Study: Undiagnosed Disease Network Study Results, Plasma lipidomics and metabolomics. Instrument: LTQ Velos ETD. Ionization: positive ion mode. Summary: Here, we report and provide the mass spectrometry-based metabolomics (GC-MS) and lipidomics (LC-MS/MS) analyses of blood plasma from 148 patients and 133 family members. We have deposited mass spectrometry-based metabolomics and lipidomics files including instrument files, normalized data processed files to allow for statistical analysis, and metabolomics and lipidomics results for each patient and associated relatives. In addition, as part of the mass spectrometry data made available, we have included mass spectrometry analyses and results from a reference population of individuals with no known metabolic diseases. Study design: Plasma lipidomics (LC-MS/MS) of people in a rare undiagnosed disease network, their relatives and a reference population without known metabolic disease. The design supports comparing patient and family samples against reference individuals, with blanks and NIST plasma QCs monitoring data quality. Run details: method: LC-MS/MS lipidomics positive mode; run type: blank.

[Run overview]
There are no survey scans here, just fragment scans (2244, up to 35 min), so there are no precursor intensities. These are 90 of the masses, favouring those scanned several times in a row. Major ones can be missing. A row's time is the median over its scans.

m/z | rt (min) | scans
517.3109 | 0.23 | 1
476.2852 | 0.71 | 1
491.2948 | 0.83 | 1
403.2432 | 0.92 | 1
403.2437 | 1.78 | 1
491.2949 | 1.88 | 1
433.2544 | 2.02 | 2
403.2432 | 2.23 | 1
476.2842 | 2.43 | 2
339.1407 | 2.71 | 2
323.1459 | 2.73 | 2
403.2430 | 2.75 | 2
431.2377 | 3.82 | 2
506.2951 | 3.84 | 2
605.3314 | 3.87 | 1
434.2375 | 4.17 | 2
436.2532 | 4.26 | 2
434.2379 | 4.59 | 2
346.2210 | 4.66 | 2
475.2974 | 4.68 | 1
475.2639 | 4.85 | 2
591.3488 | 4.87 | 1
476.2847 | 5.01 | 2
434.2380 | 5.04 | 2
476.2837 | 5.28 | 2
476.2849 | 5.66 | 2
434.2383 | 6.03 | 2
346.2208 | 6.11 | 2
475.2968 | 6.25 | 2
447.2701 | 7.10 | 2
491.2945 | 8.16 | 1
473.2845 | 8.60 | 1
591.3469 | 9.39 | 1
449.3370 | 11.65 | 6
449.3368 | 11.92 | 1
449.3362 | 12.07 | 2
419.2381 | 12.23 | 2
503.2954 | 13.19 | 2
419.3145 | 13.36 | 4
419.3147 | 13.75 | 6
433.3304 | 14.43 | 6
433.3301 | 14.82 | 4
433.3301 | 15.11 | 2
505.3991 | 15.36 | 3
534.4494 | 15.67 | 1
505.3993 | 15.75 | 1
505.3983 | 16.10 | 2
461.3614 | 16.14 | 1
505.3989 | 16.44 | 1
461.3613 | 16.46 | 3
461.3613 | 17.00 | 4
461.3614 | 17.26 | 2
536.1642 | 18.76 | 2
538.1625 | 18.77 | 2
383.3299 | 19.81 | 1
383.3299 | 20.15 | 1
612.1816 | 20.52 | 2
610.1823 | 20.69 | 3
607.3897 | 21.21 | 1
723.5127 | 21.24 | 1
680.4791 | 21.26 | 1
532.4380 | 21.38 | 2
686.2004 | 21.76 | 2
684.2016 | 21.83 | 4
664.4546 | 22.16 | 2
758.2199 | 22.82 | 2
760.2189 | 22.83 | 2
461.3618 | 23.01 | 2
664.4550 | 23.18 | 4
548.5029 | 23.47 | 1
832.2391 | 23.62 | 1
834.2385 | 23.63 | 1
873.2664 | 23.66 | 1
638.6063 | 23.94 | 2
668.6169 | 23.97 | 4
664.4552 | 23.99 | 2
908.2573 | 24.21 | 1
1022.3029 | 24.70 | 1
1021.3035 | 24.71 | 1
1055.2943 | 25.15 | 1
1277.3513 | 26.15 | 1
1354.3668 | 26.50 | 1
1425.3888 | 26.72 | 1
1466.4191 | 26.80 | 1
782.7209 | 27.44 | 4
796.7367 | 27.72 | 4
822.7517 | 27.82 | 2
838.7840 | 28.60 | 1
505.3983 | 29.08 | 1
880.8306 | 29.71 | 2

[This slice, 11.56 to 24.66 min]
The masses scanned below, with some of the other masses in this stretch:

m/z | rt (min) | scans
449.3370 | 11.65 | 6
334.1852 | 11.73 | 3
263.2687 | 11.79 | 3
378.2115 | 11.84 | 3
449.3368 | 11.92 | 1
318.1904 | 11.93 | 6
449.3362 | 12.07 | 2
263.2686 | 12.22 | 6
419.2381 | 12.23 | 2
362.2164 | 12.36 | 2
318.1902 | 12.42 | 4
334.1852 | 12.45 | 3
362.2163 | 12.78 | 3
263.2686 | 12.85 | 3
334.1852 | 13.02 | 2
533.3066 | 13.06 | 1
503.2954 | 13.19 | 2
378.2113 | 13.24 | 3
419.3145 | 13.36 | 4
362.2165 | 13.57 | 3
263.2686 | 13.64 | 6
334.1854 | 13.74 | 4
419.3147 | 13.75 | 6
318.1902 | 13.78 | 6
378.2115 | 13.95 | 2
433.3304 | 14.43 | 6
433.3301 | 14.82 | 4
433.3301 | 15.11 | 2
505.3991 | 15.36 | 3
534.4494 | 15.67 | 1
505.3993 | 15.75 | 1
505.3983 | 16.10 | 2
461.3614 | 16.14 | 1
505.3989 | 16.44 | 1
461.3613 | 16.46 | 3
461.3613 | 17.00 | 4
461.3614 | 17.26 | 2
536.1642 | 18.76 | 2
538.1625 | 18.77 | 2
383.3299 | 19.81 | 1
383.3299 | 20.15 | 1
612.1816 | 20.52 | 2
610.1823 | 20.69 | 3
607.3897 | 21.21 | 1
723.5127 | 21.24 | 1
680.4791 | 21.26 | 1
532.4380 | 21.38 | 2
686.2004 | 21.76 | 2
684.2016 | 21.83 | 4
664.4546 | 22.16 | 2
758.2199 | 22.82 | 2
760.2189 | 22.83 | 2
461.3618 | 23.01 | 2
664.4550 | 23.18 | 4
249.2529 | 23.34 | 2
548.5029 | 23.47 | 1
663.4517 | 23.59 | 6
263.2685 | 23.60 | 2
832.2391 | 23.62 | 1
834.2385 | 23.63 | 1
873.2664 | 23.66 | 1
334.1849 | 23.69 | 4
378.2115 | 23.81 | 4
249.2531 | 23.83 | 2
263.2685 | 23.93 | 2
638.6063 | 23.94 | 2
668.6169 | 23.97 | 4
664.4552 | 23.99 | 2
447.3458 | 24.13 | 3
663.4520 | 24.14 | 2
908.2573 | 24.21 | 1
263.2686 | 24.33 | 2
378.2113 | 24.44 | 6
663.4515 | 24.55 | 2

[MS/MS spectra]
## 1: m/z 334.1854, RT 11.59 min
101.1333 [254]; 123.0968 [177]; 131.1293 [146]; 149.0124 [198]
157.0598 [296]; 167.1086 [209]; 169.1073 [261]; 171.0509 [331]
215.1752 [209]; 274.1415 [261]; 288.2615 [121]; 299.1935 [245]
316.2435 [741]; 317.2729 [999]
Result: By mass alone: 157.0598 C6H9N2O3+, 131.1293 C5H15N4+. Formula: undetermined. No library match.

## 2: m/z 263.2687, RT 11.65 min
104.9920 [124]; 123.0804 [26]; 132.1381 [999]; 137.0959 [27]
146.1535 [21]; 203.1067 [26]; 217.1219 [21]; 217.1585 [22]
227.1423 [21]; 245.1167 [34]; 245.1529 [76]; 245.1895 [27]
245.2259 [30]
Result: Best ion formula, uncertain: C14H35N2O2+. (p = 0.74).
Assigned peaks: m/z 132.1381 C7H18NO+

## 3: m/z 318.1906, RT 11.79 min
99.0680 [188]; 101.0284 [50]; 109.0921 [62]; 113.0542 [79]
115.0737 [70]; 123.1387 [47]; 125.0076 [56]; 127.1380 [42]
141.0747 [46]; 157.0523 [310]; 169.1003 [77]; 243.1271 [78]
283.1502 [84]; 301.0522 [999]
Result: The ion is C15H28NO6+. This scan alone may not settle the call. Much of the strong signal is not assigned to this ion.

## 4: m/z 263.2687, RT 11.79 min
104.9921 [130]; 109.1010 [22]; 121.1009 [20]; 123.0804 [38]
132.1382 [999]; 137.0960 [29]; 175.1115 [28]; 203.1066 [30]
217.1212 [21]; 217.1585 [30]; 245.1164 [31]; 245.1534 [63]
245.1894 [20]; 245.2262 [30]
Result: Best ion formula, uncertain: C14H35N2O2+. (p = 0.74).
Assigned peaks: m/z 132.1382 C7H18NO+

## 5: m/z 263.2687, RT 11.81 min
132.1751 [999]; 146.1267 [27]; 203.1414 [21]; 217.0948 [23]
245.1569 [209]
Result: Best ion formula, uncertain: C14H35N2O2+. This scan alone may not settle the call. Much of the strong signal is not assigned to this ion.

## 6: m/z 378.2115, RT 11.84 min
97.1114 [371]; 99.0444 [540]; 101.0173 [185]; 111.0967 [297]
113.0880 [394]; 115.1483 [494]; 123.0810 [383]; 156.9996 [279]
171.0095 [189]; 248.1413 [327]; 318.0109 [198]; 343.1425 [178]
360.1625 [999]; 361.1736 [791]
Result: By mass alone: 115.1483 C8H19+, 99.0444 C5H7O2+. Formula: undetermined. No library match.

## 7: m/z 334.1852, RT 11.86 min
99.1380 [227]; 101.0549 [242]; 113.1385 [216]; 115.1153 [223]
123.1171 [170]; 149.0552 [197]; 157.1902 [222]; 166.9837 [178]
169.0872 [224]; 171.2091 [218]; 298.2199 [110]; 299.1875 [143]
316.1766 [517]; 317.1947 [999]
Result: By mass alone: 123.1171 C9H15+. Formula: undetermined. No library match.

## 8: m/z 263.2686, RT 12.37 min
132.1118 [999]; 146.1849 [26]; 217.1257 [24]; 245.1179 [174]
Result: Best ion formula, uncertain: C14H35N2O2+. This scan alone may not settle the call. Much of the strong signal is not assigned to this ion.

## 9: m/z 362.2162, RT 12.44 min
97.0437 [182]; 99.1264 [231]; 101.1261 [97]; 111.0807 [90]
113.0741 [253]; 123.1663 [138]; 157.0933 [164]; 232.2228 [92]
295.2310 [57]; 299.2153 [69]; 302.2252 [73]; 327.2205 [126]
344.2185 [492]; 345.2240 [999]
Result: Best ion formula, uncertain: C17H32NO7+. This scan alone may not settle the call.

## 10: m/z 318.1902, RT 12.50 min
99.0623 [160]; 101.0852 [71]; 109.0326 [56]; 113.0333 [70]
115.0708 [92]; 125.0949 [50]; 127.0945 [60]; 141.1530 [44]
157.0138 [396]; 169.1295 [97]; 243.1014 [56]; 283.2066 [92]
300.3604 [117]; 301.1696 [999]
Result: Best ion formula, uncertain: C15H28NO6+. This scan alone may not settle the call. Much of the strong signal is not assigned to this ion.

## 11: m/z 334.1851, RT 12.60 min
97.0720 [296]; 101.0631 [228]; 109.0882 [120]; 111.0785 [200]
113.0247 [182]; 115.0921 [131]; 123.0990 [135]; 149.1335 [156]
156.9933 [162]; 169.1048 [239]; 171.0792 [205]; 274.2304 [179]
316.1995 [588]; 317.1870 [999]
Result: Best ion formula, uncertain: C15H28NO7+. This scan alone may not settle the call.

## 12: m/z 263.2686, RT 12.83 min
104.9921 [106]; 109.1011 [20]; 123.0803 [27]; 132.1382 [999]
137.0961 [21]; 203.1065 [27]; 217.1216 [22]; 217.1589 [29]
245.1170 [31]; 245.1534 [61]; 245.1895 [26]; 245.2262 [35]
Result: Best ion formula, uncertain: C14H35N2O2+. (p = 0.74).
Assigned peaks: m/z 132.1382 C7H18NO+

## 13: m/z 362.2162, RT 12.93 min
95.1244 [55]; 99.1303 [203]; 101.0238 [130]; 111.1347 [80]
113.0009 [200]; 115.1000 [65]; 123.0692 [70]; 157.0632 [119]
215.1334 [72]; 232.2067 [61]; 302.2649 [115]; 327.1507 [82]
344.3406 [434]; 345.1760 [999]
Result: The ion is C17H32NO7+. This scan alone may not settle the call.

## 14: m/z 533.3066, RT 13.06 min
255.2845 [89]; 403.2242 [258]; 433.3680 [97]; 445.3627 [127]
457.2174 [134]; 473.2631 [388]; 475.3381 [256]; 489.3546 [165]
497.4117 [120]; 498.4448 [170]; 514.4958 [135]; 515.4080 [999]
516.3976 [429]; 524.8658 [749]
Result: Best ion formula, uncertain: C28H46NaO8+. This scan alone may not settle the call.

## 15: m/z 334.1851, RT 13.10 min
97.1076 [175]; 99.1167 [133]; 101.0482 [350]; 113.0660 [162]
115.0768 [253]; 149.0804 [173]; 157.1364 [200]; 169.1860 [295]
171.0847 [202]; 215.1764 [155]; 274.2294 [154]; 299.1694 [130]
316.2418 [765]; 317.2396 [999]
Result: By mass alone: 149.0804 C6H13O4+, 99.1167 C7H15+. Formula: undetermined. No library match.

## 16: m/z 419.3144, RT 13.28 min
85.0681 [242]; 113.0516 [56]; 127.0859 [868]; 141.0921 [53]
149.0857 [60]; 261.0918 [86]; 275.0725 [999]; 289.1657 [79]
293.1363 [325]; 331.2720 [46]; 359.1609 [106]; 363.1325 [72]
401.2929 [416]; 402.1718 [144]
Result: The ion is C26H43O4+. This scan alone may not settle the call. Much of the strong signal is not assigned to this ion.

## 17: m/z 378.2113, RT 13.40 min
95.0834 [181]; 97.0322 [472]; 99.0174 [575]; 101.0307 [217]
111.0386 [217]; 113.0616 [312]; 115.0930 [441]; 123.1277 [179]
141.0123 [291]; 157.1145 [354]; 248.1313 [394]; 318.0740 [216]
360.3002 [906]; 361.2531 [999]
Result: Best ion formula, uncertain: C17H32NO8+. This scan alone may not settle the call. Much of the strong signal is not assigned to this ion.

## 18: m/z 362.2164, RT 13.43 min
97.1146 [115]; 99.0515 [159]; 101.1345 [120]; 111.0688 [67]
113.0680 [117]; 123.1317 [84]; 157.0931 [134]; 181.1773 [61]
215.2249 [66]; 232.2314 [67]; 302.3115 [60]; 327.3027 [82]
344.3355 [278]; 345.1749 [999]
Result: The ion is C17H32NO7+. This scan alone may not settle the call.

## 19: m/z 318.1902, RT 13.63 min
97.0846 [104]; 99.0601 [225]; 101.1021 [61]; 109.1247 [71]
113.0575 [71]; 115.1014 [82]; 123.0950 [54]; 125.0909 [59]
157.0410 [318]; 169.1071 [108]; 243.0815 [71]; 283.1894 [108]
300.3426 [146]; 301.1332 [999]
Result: The ion is C15H28NO6+. This scan alone may not settle the call. Much of the strong signal is not assigned to this ion.

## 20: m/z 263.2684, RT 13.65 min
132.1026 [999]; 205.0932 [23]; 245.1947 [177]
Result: Best ion formula, uncertain: C14H35N2O2+. This scan alone may not settle the call. (p = 0.73).
Assigned peaks: m/z 132.1026 C6H14NO2+

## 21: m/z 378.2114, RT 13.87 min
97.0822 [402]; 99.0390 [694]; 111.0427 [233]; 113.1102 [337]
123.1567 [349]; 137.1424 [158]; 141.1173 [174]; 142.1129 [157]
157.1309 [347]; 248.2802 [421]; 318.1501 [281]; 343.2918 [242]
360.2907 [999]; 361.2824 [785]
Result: Formula: undetermined. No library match.

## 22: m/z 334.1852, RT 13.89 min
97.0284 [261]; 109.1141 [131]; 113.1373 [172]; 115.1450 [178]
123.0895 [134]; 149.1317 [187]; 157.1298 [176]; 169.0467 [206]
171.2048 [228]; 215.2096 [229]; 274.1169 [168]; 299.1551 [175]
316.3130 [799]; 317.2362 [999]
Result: Best ion formula, uncertain: C15H28NO7+. This scan alone may not settle the call. Much of the strong signal is not assigned to this ion.

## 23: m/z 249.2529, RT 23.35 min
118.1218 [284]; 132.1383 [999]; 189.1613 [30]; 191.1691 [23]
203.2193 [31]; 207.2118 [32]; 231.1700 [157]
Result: By mass alone: 132.1383 C7H18NO+, 118.1218 C6H16NO+. Formula: undetermined. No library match.

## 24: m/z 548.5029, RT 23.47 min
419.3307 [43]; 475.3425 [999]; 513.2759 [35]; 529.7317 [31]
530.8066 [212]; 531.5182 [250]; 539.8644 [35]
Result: The ion is C35H66NO3+. This scan alone may not settle the call. Much of the strong signal is not assigned to this ion.

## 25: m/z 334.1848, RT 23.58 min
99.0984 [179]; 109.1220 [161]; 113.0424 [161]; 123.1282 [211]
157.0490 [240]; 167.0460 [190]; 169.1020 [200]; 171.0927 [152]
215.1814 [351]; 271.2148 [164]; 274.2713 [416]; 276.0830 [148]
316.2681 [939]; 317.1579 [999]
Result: Mass differences fit NH3 to 317.1579. Formula: undetermined. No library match.

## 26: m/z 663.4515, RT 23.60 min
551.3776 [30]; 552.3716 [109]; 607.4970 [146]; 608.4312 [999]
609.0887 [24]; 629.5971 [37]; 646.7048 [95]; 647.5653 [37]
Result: The ion is C42H64O4P+. This scan alone may not settle the call.

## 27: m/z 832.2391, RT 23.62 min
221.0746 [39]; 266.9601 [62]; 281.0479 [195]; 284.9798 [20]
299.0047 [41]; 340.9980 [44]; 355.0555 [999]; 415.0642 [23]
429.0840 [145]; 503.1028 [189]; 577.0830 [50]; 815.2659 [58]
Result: Likely siloxane background ion. This scan alone may not settle the call. (p = 0.93)

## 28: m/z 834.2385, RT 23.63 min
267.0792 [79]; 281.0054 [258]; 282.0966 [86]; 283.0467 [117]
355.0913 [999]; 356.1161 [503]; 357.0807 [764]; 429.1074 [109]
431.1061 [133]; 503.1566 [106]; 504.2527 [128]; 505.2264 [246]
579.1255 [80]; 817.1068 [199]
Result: Likely siloxane background ion. This scan alone may not settle the call. (p = 0.93)

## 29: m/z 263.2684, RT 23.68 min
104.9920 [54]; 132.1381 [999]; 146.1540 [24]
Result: Best ion formula, uncertain: C14H35N2O2+. (p = 0.74).
Assigned peaks: m/z 132.1381 C7H18NO+

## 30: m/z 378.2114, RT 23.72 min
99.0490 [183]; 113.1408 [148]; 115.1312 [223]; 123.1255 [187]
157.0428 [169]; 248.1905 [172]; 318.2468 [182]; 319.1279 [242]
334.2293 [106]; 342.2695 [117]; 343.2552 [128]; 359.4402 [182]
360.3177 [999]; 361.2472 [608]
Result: Best ion formula, uncertain: C17H32NO8+. This scan alone may not settle the call.

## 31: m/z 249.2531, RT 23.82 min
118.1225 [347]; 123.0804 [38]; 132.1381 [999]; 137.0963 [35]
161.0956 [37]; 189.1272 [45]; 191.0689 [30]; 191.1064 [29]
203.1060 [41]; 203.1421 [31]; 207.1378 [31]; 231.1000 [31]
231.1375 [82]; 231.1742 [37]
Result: By mass alone: 132.1381 C7H18NO+, 118.1225 C6H16NO+. Formula: undetermined. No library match.

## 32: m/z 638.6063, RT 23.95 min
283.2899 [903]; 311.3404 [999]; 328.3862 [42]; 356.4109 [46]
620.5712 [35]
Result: Best ion formula, uncertain: C40H80NO4+. Much of the strong signal is not assigned to this ion.

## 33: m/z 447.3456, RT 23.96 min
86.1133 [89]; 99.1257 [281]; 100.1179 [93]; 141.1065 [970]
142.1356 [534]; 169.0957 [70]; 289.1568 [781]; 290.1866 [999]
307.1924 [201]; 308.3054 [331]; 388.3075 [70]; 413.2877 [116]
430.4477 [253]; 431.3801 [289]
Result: Best ion formula, uncertain: C28H47O4+.

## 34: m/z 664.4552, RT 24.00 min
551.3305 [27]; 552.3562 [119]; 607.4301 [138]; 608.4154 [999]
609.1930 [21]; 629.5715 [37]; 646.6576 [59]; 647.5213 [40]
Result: Best ion formula, uncertain: C42H64O4P+. What was isolated is the M+1 isotope of that ion.

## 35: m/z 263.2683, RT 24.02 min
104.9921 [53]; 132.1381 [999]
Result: Best ion formula, uncertain: C14H35N2O2+. (p = 0.74).
Assigned peaks: m/z 132.1381 C7H18NO+

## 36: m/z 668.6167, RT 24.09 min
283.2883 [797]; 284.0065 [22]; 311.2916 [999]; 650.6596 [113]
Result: Best ion formula, uncertain: C41H82NO5+. This scan alone may not settle the call.

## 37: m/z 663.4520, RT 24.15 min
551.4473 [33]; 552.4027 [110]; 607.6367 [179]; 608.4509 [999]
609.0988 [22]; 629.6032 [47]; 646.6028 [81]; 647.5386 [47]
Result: The ion is C42H64O4P+. This scan alone may not settle the call. Much of the strong signal is not assigned to this ion.

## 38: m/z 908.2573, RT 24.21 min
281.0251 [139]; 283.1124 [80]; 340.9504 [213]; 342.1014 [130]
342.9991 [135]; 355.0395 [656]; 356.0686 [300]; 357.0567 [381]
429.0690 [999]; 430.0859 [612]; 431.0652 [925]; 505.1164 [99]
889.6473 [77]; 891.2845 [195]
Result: Likely siloxane background ion. This scan alone may not settle the call. (p = 0.93)

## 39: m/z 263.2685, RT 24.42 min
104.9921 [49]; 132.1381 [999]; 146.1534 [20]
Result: Best ion formula, uncertain: C14H35N2O2+. (p = 0.74).
Assigned peaks: m/z 132.1381 C7H18NO+

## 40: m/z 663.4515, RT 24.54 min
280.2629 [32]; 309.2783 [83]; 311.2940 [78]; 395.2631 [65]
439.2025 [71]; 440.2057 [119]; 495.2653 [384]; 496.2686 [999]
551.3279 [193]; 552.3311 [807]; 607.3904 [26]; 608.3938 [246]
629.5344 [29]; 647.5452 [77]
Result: [M+H]+ of C42H63O4P, probably Tris(2,4-di-tert-butylphenyl)phosphate, CC(C)(C)c1ccc(OP(=O)(Oc2ccc(C(C)(C)C)cc2C(C)(C)C)Oc2ccc(C(C)(C)C)cc2C(C)(C)C)c(C(C)(C)C)c1.

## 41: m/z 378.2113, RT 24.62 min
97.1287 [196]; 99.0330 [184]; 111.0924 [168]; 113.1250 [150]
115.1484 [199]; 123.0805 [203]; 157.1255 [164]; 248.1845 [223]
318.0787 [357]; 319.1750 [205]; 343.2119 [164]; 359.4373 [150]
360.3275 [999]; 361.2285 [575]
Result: Best ion formula, uncertain: C17H32NO8+. This scan alone may not settle the call.

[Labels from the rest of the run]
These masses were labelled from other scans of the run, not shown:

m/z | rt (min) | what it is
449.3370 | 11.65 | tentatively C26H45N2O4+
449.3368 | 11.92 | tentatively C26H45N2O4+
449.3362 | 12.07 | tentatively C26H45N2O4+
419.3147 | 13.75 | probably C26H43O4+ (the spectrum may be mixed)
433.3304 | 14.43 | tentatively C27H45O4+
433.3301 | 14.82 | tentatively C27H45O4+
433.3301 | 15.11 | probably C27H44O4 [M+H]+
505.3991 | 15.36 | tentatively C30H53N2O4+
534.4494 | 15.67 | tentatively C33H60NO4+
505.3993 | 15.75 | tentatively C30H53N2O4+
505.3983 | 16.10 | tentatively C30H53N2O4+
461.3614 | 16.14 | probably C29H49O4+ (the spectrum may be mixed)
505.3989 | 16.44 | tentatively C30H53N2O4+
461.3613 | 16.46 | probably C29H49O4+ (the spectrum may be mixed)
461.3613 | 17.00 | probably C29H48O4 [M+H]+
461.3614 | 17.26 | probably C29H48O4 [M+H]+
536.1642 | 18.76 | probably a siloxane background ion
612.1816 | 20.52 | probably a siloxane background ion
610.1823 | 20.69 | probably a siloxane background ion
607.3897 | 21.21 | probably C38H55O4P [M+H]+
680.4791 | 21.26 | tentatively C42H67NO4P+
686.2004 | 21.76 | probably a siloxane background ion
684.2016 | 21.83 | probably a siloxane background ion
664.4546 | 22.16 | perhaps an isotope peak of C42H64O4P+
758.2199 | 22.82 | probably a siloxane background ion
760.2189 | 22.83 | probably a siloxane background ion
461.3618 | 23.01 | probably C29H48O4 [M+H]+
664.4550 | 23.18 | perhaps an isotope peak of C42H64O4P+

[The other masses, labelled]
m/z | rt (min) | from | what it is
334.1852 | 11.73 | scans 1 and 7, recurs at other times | unlabelled (perhaps background, or a peak's tail)
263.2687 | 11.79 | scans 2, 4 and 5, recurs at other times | tentatively C14H35N2O2+ (perhaps background, or a peak's tail)
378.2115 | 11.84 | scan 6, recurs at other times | unlabelled (perhaps background, or a peak's tail)
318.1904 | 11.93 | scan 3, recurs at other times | probably C15H28NO6+ (the spectrum may be mixed) (perhaps background, or a peak's tail)
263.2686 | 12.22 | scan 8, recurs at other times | tentatively C14H35N2O2+ (the spectrum may be mixed) (perhaps background, or a peak's tail)
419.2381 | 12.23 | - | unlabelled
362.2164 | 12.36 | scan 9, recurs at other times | tentatively C17H32NO7+ (perhaps background, or a peak's tail)
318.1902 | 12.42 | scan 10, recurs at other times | tentatively C15H28NO6+ (the spectrum may be mixed) (perhaps background, or a peak's tail)
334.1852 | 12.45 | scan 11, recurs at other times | tentatively C15H28NO7+ (perhaps background, or a peak's tail)
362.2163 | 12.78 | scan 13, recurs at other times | probably C17H32NO7+ (perhaps background, or a peak's tail)
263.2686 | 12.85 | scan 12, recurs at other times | tentatively C14H35N2O2+ (perhaps background, or a peak's tail)
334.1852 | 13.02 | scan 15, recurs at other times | unlabelled (perhaps background, or a peak's tail)
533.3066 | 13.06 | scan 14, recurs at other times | tentatively C28H46NaO8+ (perhaps background, or a peak's tail)
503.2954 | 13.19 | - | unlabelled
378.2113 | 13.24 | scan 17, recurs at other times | tentatively C17H32NO8+ (the spectrum may be mixed) (perhaps background, or a peak's tail)
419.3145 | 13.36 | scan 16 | probably C26H43O4+ (the spectrum may be mixed)
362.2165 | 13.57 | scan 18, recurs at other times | probably C17H32NO7+ (perhaps background, or a peak's tail)
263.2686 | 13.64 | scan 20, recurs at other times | tentatively C14H35N2O2+ (perhaps background, or a peak's tail)
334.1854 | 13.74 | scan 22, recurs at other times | tentatively C15H28NO7+ (the spectrum may be mixed) (perhaps background, or a peak's tail)
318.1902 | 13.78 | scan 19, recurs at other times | probably C15H28NO6+ (the spectrum may be mixed) (perhaps background, or a peak's tail)
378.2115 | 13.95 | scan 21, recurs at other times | unlabelled (perhaps background, or a peak's tail)
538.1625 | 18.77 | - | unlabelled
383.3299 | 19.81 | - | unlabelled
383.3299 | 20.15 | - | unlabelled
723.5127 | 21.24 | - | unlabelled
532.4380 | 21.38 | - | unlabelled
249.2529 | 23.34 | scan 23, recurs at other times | unlabelled (perhaps background, or a peak's tail)
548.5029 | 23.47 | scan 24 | probably C35H66NO3+ (the spectrum may be mixed)
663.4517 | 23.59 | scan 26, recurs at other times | probably C42H64O4P+ (perhaps background, or a peak's tail)
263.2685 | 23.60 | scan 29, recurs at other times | tentatively C14H35N2O2+ (perhaps background, or a peak's tail)
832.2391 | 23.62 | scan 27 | probably a siloxane background ion
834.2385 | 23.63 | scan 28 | probably a siloxane background ion
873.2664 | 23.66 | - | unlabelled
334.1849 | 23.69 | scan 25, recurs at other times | unlabelled (perhaps background, or a peak's tail)
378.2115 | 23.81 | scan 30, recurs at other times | tentatively C17H32NO8+ (perhaps background, or a peak's tail)
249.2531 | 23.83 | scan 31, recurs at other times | unlabelled (perhaps background, or a peak's tail)
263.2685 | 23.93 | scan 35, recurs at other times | tentatively C14H35N2O2+ (perhaps background, or a peak's tail)
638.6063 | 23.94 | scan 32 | tentatively C40H80NO4+ (the spectrum may be mixed)
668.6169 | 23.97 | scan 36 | tentatively C41H82NO5+
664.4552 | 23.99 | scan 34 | perhaps an isotope peak of C42H64O4P+
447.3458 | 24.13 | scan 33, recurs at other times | tentatively C28H47O4+ (perhaps background, or a peak's tail)
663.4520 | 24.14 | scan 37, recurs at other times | probably C42H64O4P+ (the spectrum may be mixed) (perhaps background, or a peak's tail)
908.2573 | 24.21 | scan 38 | probably a siloxane background ion
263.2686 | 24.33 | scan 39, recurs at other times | tentatively C14H35N2O2+ (perhaps background, or a peak's tail)
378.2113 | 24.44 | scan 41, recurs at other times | tentatively C17H32NO8+ (perhaps background, or a peak's tail)
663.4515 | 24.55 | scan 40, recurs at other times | likely Tris(2,4-di-tert-butylphenyl)phosphate, C42H63O4P [M+H]+, usually a lab contaminant (perhaps background, or a peak's tail)